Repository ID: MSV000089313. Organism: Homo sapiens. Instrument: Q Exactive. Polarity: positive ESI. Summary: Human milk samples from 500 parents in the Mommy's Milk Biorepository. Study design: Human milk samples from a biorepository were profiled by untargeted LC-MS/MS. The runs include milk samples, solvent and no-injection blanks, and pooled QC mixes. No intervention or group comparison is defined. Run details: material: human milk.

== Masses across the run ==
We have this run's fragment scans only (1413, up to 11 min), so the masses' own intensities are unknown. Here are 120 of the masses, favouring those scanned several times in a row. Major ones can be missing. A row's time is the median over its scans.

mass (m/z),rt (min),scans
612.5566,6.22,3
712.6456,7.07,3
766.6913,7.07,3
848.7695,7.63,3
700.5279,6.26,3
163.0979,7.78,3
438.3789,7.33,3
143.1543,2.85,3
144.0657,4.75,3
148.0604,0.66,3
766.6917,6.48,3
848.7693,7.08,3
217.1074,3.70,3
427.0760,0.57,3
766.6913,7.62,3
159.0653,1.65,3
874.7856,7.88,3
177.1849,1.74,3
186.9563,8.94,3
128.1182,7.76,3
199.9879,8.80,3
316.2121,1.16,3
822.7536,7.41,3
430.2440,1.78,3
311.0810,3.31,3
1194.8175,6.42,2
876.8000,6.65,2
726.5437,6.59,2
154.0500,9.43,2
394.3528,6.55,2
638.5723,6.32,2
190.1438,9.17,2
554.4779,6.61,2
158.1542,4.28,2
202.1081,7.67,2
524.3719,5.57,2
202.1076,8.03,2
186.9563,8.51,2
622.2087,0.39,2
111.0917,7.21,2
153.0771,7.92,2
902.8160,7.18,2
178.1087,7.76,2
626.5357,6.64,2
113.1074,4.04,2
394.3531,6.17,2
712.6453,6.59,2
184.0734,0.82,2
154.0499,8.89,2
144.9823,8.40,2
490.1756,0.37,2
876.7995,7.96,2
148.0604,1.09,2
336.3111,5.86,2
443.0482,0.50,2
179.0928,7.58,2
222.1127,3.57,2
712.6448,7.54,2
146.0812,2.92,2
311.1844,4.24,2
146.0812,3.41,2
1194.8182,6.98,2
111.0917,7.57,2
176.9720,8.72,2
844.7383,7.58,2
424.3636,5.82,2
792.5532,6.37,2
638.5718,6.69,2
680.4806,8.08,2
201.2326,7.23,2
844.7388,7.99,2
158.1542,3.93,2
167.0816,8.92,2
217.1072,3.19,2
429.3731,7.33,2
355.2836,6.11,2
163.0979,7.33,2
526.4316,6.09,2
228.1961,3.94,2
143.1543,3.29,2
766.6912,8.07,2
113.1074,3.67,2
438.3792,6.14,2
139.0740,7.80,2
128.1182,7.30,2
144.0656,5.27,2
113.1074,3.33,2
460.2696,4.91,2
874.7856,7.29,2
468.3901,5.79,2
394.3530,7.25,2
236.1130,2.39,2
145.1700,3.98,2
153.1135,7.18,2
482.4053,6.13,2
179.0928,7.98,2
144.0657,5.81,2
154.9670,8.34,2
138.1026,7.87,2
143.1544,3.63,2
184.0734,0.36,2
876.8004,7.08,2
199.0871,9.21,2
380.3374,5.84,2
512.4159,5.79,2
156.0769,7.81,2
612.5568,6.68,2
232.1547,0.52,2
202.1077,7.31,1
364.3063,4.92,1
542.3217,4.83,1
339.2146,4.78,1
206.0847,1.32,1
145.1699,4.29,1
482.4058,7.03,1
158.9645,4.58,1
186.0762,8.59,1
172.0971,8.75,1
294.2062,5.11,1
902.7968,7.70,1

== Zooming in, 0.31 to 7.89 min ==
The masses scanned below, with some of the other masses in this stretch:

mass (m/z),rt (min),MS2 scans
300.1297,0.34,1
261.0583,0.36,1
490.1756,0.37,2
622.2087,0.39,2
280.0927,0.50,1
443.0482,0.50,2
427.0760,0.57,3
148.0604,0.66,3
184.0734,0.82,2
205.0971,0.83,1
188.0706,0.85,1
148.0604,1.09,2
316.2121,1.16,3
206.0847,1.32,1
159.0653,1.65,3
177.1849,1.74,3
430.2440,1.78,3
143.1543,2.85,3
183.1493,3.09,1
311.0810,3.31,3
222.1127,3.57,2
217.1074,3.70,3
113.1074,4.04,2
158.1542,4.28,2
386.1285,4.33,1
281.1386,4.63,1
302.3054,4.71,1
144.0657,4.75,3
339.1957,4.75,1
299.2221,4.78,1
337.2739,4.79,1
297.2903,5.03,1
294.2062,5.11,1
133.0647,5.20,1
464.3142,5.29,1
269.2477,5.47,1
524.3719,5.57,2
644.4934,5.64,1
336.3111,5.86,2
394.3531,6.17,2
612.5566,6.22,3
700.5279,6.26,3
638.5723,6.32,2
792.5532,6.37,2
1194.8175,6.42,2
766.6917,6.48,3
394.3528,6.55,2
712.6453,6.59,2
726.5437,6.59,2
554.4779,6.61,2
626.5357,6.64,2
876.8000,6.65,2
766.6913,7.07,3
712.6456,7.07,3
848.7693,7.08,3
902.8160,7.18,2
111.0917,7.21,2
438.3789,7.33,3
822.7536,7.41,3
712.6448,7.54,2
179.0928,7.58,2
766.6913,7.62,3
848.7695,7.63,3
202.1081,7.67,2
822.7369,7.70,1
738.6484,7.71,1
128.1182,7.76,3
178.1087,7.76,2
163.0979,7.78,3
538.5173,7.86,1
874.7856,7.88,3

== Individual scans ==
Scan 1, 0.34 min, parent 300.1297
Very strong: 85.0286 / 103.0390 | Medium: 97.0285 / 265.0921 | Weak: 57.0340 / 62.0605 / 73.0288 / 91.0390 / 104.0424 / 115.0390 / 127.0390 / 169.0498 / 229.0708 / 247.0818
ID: C10H22NO9+; most likely C10H18O9 as [M+NH4]+. No structure assigned.
Peak formulas, by exact mass: 57.0340: C3H5O+; 73.0288: C3H5O2+; 85.0286: C4H5O2+; 91.0390: C3H7O3+; 97.0285: C5H5O2+; 103.0390: C4H7O3+; 115.0390: C5H7O3+; 127.0390: C6H7O3+; 169.0498: C8H9O4+; 229.0708: C10H13O6+; 247.0818: C10H15O7+ loss of 2 H2O + NH3; 265.0921: C10H17O8+ loss of H2O + NH3
Candidates for C10H18O9 [M+NH4]+, with the chance of each: O=CC(O)C(CO)OC1OC(CO)C(O)C(O)C1O (in silico) 8%; OCC1OC(OC2C(O)COC2O)C(O)C(O)C1O 7%; other 85%

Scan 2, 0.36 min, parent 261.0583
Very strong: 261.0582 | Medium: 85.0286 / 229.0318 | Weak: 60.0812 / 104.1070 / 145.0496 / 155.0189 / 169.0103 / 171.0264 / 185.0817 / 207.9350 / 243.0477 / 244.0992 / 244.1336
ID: C8H14NaO8+; most likely C8H14O8 as [M+Na]+. No structure assigned.
Peak formulas, by exact mass: 85.0286: C4H5O2+; 145.0496: C6H9O4+; 169.0103: C5H6NaO5+ loss of C3H8O3; 171.0264: C5H8NaO5+ loss of C3H6O3; 229.0318: C7H10NaO7+ loss of CH4O; 243.0477: C8H12NaO7+ loss of H2O; 261.0582: C8H14NaO8+ (precursor)
Candidates for C8H14O8 [M+Na]+, with the chance of each: mucic acid dimethyl ester, COC(=O)C(O)C(O)C(O)C(O)C(=O)OC 7%; COC1(C(=O)O)OC(CO)C(O)C(O)C1O 4%; other 89%

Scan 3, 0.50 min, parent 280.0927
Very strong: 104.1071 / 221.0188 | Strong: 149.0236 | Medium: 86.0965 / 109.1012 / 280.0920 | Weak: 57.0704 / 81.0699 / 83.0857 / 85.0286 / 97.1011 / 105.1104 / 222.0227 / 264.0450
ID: Composition C8H20NNaO6P+; not identified further. Class: Glycerophospholipids.
Peak formulas, by exact mass: 57.0704: C4H9+; 81.0699: C6H9+; 83.0857: C6H11+; 85.0286: C4H5O2+; 86.0965: C5H12N+; 97.1011: C7H13+; 104.1071: C5H14NO+; 109.1012: C8H13+; 221.0188: C5H11NaO6P+ loss of C3H9N; 280.0920: C8H20NNaO6P+ (precursor)

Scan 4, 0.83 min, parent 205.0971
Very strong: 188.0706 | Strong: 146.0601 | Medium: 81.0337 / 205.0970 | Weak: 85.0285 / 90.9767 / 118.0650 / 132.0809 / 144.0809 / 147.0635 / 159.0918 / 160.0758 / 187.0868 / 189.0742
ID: C11H12N2O2, [M+H]+: Tryptophan or an isomer (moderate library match). NC(Cc1c[nH]c2ccccc12)C(=O)O The isomer O=C(O)CNCc1c[nH]c2ccccc12 fits about as well.
Peak formulas, by exact mass: 118.0650: C8H8N+ loss of C3H5NO2; 132.0809: C9H10N+ loss of C2H3NO2; 144.0809: C10H10N+ loss of CH3NO2; 146.0601: C9H8NO+ loss of C2H5NO; 159.0918: C10H11N2+ loss of CH2O2; 160.0758: C10H10NO+ loss of CH3NO; 188.0706: C11H10NO2+ loss of NH3; 205.0970: C11H13N2O2+ (precursor)

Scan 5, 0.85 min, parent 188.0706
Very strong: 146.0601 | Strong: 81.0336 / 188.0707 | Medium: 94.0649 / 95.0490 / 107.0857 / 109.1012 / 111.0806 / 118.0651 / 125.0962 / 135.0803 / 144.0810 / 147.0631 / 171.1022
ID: Appears at about the same time as scan 4, and together they fit one molecule, C11H12N2O2, as [M+H]+ there and [M+H-NH3]+ here. That would make the ion C11H10NO2+.
Peak formulas, by exact mass: 81.0336: C5H5O+; 95.0490: C6H7O+ loss of C5H3NO; 118.0651: C8H8N+ loss of C3H2O2; 144.0810: C10H10N+ loss of CO2; 146.0601: C9H8NO+ loss of C2H2O; 188.0707: C11H10NO2+ (precursor)

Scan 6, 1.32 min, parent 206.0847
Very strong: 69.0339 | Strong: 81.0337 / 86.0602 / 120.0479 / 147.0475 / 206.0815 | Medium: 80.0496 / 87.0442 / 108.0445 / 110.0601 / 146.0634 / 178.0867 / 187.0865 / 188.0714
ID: C8H16NO3S+; most likely C8H15NO3S as [M+H]+. No structure assigned.
Peak formulas, by exact mass: 69.0339: C4H5O+; 80.0496: C5H6N+; 81.0337: C5H5O+; 86.0602: C4H8NO+; 87.0442: C4H7O2+; 108.0445: C6H6NO+; 110.0601: C6H8NO+; 120.0479: C4H10NOS+ loss of C4H6O2; 146.0634: C6H12NOS+ loss of C2H4O2; 147.0475: C6H11O2S+ loss of C2H5NO

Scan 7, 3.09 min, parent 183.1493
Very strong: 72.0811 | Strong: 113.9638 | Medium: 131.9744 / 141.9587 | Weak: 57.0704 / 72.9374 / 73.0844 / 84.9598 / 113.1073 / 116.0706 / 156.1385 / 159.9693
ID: C10H19N2O+; most likely C10H18N2O as [M+H]+. No structure assigned.
Peak formulas, by exact mass: 57.0704: C4H9+; 72.0811: C4H10N+; 113.1073: C6H13N2+ loss of C4H6O; 156.1385: C9H18NO+ loss of HCN

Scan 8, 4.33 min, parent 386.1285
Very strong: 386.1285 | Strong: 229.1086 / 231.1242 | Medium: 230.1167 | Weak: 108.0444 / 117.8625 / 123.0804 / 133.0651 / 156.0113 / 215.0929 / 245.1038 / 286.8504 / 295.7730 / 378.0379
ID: C18H20N5O3S+; most likely C18H19N5O3S as [M+H]+. No structure assigned. Class: Benzene and substituted derivatives.
Peak formulas, by exact mass: 108.0444: C6H6NO+; 123.0804: C8H11O+; 133.0651: C9H9O+; 156.0113: C6H6NO2S+; 215.0929: C11H11N4O+; 229.1086: C12H13N4O+; 230.1167: C12H14N4O+•; 231.1242: C12H15N4O+; 245.1038: C12H13N4O2+; 386.1285: C18H20N5O3S+ (precursor)
Candidates for C18H19N5O3S [M+H]+, with the chance of each: Nc1ccc(S(=O)(=O)Nc2nc3ccccc3nc2N2CCOCC2)cc1 11%; other 89%

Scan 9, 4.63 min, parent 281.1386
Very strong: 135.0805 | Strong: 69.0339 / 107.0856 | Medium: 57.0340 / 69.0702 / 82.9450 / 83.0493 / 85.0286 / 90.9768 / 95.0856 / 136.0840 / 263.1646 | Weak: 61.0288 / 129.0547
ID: Composition C15H21O5+; not identified further.
Peak formulas, by exact mass: 57.0340: C3H5O+; 61.0288: C2H5O2+; 69.0339: C4H5O+; 69.0702: C5H9+; 83.0493: C5H7O+; 85.0286: C4H5O2+; 95.0856: C7H11+; 107.0856: C8H11+; 129.0547: C6H9O3+; 135.0805: C9H11O+
Candidates for C15H22O6 [M+H-H2O]+, with the chance of each: Cc1ccc(C2OC(CO)C(O)C(C(O)CO)O2)cc1C 27%; Cc1ccc(C2OCC(O)C(C(O)C(O)CO)O2)cc1C 9%; Cc1ccc(C2OCC(O)C(C(O)C(O)CO)O2)c(C)c1 7%; other 57%

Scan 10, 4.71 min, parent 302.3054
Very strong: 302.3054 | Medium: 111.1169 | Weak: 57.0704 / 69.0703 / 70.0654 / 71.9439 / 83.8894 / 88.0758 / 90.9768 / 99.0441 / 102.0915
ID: Composition C18H40NO2+; not identified further. Class: Fatty Acyls.
Peak formulas, by exact mass: 57.0704: C4H9+; 69.0703: C5H9+; 111.1169: C8H15+; 302.3054: C18H40NO2+ (precursor)

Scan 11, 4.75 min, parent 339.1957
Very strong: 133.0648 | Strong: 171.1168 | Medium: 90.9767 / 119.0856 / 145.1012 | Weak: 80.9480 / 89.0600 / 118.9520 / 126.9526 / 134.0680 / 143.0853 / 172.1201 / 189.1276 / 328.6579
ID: Composition C22H27O3+; not identified further.
Peak formulas, by exact mass: 119.0856: C9H11+; 133.0648: C9H9O+; 143.0853: C11H11+; 145.1012: C11H13+; 171.1168: C13H15+; 189.1276: C13H17O+

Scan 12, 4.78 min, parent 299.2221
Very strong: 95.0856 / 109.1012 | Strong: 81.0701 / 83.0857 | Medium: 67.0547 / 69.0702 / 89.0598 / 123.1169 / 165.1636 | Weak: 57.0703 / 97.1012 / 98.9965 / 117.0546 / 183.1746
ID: Composition C17H31O4+; not identified further.
Peak formulas, by exact mass: 57.0703: C4H9+; 67.0547: C5H7+; 69.0702: C5H9+; 81.0701: C6H9+; 83.0857: C6H11+; 95.0856: C7H11+; 97.1012: C7H13+; 109.1012: C8H13+; 117.0546: C5H9O3+; 123.1169: C9H15+; 165.1636: C12H21+; 183.1746: C12H23O+

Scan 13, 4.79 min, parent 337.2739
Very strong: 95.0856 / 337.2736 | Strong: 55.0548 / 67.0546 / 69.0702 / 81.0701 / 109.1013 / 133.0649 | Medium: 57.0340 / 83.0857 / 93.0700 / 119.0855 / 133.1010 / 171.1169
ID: Composition C21H37O3+; not identified further. Possibly formed in the source.
Peak formulas, by exact mass: 55.0548: C4H7+; 57.0340: C3H5O+; 67.0546: C5H7+; 69.0702: C5H9+; 81.0701: C6H9+; 83.0857: C6H11+; 93.0700: C7H9+; 95.0856: C7H11+; 109.1013: C8H13+; 119.0855: C9H11+; 133.0649: C9H9O+; 133.1010: C10H13+; 171.1169: C13H15+; 337.2736: C21H37O3+ (precursor)

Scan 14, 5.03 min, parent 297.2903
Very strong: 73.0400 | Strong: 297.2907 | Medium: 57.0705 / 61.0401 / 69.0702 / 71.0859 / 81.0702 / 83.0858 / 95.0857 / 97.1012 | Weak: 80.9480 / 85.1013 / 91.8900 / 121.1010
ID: C18H37N2O+; most likely C18H36N2O as [M+H]+. No structure assigned.
Peak formulas, by exact mass: 57.0705: C4H9+; 69.0702: C5H9+; 71.0859: C5H11+; 73.0400: C2H5N2O+; 81.0702: C6H9+; 83.0858: C6H11+; 85.1013: C6H13+; 95.0857: C7H11+; 97.1012: C7H13+; 121.1010: C9H13+; 297.2907: C18H37N2O+ (precursor)
Candidates for C18H36N2O [M+H]+, with the chance of each: [(Z)-heptadec-8-enyl]urea, CCCCCCCCC=CCCCCCCCNC(N)=O 27%; other 73%

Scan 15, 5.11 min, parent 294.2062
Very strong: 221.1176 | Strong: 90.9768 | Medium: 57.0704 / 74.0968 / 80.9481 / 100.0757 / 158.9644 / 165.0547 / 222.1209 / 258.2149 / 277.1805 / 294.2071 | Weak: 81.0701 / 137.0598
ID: Best ion formula, uncertain: C17H28NO3+.
Peak formulas, by exact mass: 57.0704: C4H9+; 74.0968: C4H12N+; 81.0701: C6H9+; 100.0757: C5H10NO+; 137.0598: C8H9O2+; 165.0547: C9H9O3+; 221.1176: C13H17O3+ loss of C4H11N; 277.1805: C17H25O3+ loss of NH3; 294.2071: C17H28NO3+ (precursor)

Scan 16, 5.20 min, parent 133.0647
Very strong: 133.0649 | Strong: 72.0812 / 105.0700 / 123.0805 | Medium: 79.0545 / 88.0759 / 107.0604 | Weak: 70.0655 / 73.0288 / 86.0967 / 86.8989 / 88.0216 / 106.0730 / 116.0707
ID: Losses from the precursor: CO to 105.0700. By mass alone: 105.0700 C8H9+, 86.0967 C5H12N+, 79.0545 C6H7+, 72.0812 C4H10N+, 70.0655 C4H8N+. Commonly read as 70.0655 (proline immonium), though other structures fit.

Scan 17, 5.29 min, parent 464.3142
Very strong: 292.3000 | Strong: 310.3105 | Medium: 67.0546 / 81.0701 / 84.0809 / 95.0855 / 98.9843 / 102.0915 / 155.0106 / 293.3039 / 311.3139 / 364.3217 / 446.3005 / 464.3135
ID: Tentative: LPE O-18:2 (C23H46NO6P, [M+H]+). Double-bond position and branching are not determined.
Peak formulas, by exact mass: 81.0701: C6H9+; 84.0809: C5H10N+; 95.0855: C7H11+; 98.9843: H4O4P+; 155.0106: C3H8O5P+; 292.3000: C20H38N+; 310.3105: C20H40NO+; 464.3135: C23H47NO6P+ (precursor)

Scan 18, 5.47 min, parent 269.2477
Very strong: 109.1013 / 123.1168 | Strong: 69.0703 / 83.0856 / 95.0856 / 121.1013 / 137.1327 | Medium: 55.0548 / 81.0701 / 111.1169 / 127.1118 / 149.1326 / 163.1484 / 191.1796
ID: C17H33O2+; most likely C17H32O2 as [M+H]+. No structure assigned.
Peak formulas, by exact mass: 55.0548: C4H7+; 69.0703: C5H9+; 81.0701: C6H9+; 83.0856: C6H11+; 95.0856: C7H11+; 109.1013: C8H13+; 111.1169: C8H15+; 121.1013: C9H13+; 123.1168: C9H15+; 127.1118: C8H15O+; 137.1327: C10H17+; 191.1796: C14H23+
Candidates for C17H32O2 [M+H]+, with the chance of each: CC(O)CC1C(C)(O)CCC2C(C)(C)CCCC21C 16%; other 84%

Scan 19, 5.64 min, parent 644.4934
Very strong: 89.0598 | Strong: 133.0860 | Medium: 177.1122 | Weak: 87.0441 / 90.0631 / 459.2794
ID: C32H70NO11+; most likely C32H66O11 as [M+NH4]+. No structure assigned.
Peak formulas, by exact mass: 87.0441: C4H7O2+; 89.0598: C4H9O2+; 133.0860: C6H13O3+; 177.1122: C8H17O4+; 459.2794: C20H43O11+
Candidates for C32H66O11 [M+NH4]+, with the chance of each: CCCCCCCCCCCCOCCOCCOCCOCCOCCOCCOCCOCCOCCOCCO 37%; CC(C)CC(C)CC(CC(C)C)OCCOCCOCCOCCOCCOCCOCCOCCOCCOCCO 6%; CCCCCCCCCCC(C)OCCOCCOCCOCCOCCOCCOCCOCCOCCOCCO (in silico) 4%; other 53%

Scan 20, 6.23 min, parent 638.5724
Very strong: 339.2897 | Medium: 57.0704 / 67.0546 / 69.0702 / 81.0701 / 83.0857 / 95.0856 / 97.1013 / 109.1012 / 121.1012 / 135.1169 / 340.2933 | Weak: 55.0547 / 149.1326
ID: Best ion formula, uncertain: C39H76NO5+.
Peak formulas, by exact mass: 55.0547: C4H7+; 57.0704: C4H9+; 67.0546: C5H7+; 69.0702: C5H9+; 81.0701: C6H9+; 83.0857: C6H11+; 95.0856: C7H11+; 97.1013: C7H13+; 109.1012: C8H13+; 121.1012: C9H13+; 135.1169: C10H15+; 149.1326: C11H17+; 339.2897: C21H39O3+

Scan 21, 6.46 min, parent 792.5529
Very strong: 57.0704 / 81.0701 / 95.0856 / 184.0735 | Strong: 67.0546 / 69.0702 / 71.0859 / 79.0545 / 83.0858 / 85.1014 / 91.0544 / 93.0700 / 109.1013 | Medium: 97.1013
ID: Composition C45H79NO8P+; not identified further. Class: Glycerophospholipids.
Peak formulas, by exact mass: 57.0704: C4H9+; 67.0546: C5H7+; 69.0702: C5H9+; 71.0859: C5H11+; 79.0545: C6H7+; 81.0701: C6H9+; 83.0858: C6H11+; 85.1014: C6H13+; 91.0544: C7H7+; 93.0700: C7H9+; 95.0856: C7H11+; 97.1013: C7H13+; 109.1013: C8H13+; 184.0735: C5H15NO4P+

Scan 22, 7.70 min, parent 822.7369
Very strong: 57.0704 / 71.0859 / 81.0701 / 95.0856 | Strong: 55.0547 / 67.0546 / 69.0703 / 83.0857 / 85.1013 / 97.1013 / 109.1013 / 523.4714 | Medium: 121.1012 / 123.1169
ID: By mass alone: 123.1169 C9H15+, 121.1012 C9H13+, 109.1013 C8H13+, 97.1013 C7H13+, 95.0856 C7H11+, 85.1013 C6H13+, 83.0857 C6H11+, 81.0701 C6H9+, 71.0859 C5H11+, 69.0703 C5H9+, 67.0546 C5H7+, 55.0547 C4H7+.

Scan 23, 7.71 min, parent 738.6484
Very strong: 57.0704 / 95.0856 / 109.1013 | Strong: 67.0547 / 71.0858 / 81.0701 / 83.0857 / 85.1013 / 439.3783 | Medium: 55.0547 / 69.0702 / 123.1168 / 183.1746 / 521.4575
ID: By mass alone: 123.1168 C9H15+, 109.1013 C8H13+, 95.0856 C7H11+, 85.1013 C6H13+, 83.0857 C6H11+, 81.0701 C6H9+, 71.0858 C5H11+, 69.0702 C5H9+, 67.0547 C5H7+, 57.0704 C4H9+, 55.0547 C4H7+.

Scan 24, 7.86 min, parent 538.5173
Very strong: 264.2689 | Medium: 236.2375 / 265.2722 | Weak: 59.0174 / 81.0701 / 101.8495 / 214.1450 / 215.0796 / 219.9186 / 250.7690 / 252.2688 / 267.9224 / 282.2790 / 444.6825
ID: Likely the lipid Cer 34:1;O2 (C34H67NO3, [M+H]+).
Peak formulas, by exact mass: 81.0701: C6H9+; 236.2375: C16H30N+; 252.2688: C17H34N+; 264.2689: C18H34N+; 282.2790: C18H36NO+

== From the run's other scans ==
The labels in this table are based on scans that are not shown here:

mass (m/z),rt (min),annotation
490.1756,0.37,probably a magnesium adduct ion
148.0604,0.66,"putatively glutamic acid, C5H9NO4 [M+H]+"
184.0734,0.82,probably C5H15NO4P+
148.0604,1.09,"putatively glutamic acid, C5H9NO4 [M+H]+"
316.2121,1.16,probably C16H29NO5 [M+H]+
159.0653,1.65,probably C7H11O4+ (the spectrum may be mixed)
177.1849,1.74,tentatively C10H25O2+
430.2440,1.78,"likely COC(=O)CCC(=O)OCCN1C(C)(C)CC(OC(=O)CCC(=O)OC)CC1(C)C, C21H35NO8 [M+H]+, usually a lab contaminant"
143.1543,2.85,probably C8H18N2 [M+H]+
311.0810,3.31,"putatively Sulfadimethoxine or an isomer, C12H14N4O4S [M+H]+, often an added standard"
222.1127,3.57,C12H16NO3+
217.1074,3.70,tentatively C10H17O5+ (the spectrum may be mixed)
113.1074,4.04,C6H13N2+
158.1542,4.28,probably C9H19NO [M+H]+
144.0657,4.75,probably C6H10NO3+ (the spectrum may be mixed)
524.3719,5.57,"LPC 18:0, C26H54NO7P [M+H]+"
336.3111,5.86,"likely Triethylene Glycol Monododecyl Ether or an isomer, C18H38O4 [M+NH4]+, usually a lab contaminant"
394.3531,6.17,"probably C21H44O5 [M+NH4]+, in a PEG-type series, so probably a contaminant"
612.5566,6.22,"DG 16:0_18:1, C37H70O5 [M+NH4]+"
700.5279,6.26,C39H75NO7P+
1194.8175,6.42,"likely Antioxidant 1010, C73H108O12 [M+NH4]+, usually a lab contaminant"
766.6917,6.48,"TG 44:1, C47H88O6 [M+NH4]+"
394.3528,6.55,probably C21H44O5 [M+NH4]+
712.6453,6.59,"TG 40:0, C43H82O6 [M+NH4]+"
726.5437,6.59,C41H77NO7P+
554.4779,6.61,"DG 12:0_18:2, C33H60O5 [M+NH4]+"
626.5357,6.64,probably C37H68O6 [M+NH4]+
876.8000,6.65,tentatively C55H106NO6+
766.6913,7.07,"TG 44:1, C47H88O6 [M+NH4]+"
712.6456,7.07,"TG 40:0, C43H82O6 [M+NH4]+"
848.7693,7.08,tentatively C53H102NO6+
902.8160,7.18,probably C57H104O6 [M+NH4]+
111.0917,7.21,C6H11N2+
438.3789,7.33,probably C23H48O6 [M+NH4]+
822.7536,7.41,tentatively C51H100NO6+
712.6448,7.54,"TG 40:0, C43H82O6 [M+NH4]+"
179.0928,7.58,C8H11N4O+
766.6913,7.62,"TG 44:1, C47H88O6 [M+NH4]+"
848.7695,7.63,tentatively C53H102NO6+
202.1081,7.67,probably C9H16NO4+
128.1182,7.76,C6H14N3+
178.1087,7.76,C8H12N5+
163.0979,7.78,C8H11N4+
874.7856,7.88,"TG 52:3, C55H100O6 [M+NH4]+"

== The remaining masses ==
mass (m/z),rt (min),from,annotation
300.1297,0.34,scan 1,probably C10H18O9 [M+NH4]+
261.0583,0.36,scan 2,probably C8H14O8 [M+Na]+
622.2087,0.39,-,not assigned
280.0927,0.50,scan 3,C8H20NNaO6P+
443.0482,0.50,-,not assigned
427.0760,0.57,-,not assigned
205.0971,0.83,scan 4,"tentatively Tryptophan or an isomer, C11H12N2O2 [M+H]+"
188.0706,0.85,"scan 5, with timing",probably [M+H-NH3]+ of the molecule that gives 205.0971 (tentatively Tryptophan or an isomer)
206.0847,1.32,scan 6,probably C8H15NO3S [M+H]+
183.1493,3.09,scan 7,probably C10H18N2O [M+H]+
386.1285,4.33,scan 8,probably C18H19N5O3S [M+H]+
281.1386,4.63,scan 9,C15H21O5+
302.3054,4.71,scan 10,C18H40NO2+
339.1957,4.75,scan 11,C22H27O3+
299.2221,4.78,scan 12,C17H31O4+
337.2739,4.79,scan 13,C21H37O3+
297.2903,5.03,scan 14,probably C18H36N2O [M+H]+
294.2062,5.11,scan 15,tentatively C17H28NO3+
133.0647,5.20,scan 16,not assigned
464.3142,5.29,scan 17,"tentatively LPE O-18:2 or an isomer, C23H46NO6P [M+H]+"
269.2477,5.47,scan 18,probably C17H32O2 [M+H]+
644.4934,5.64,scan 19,probably C32H66O11 [M+NH4]+
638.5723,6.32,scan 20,tentatively C39H76NO5+
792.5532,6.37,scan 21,C45H79NO8P+
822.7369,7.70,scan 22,not assigned
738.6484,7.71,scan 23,not assigned
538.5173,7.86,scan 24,"likely Cer 34:1;O2, C34H67NO3 [M+H]+"

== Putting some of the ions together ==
- At 0.83 min, 2 masses probably come from one molecule, tentatively Tryptophan or an isomer (C11H12N2O2): 205.0971 [M+H]+ and 188.0706 [M+H-NH3]+.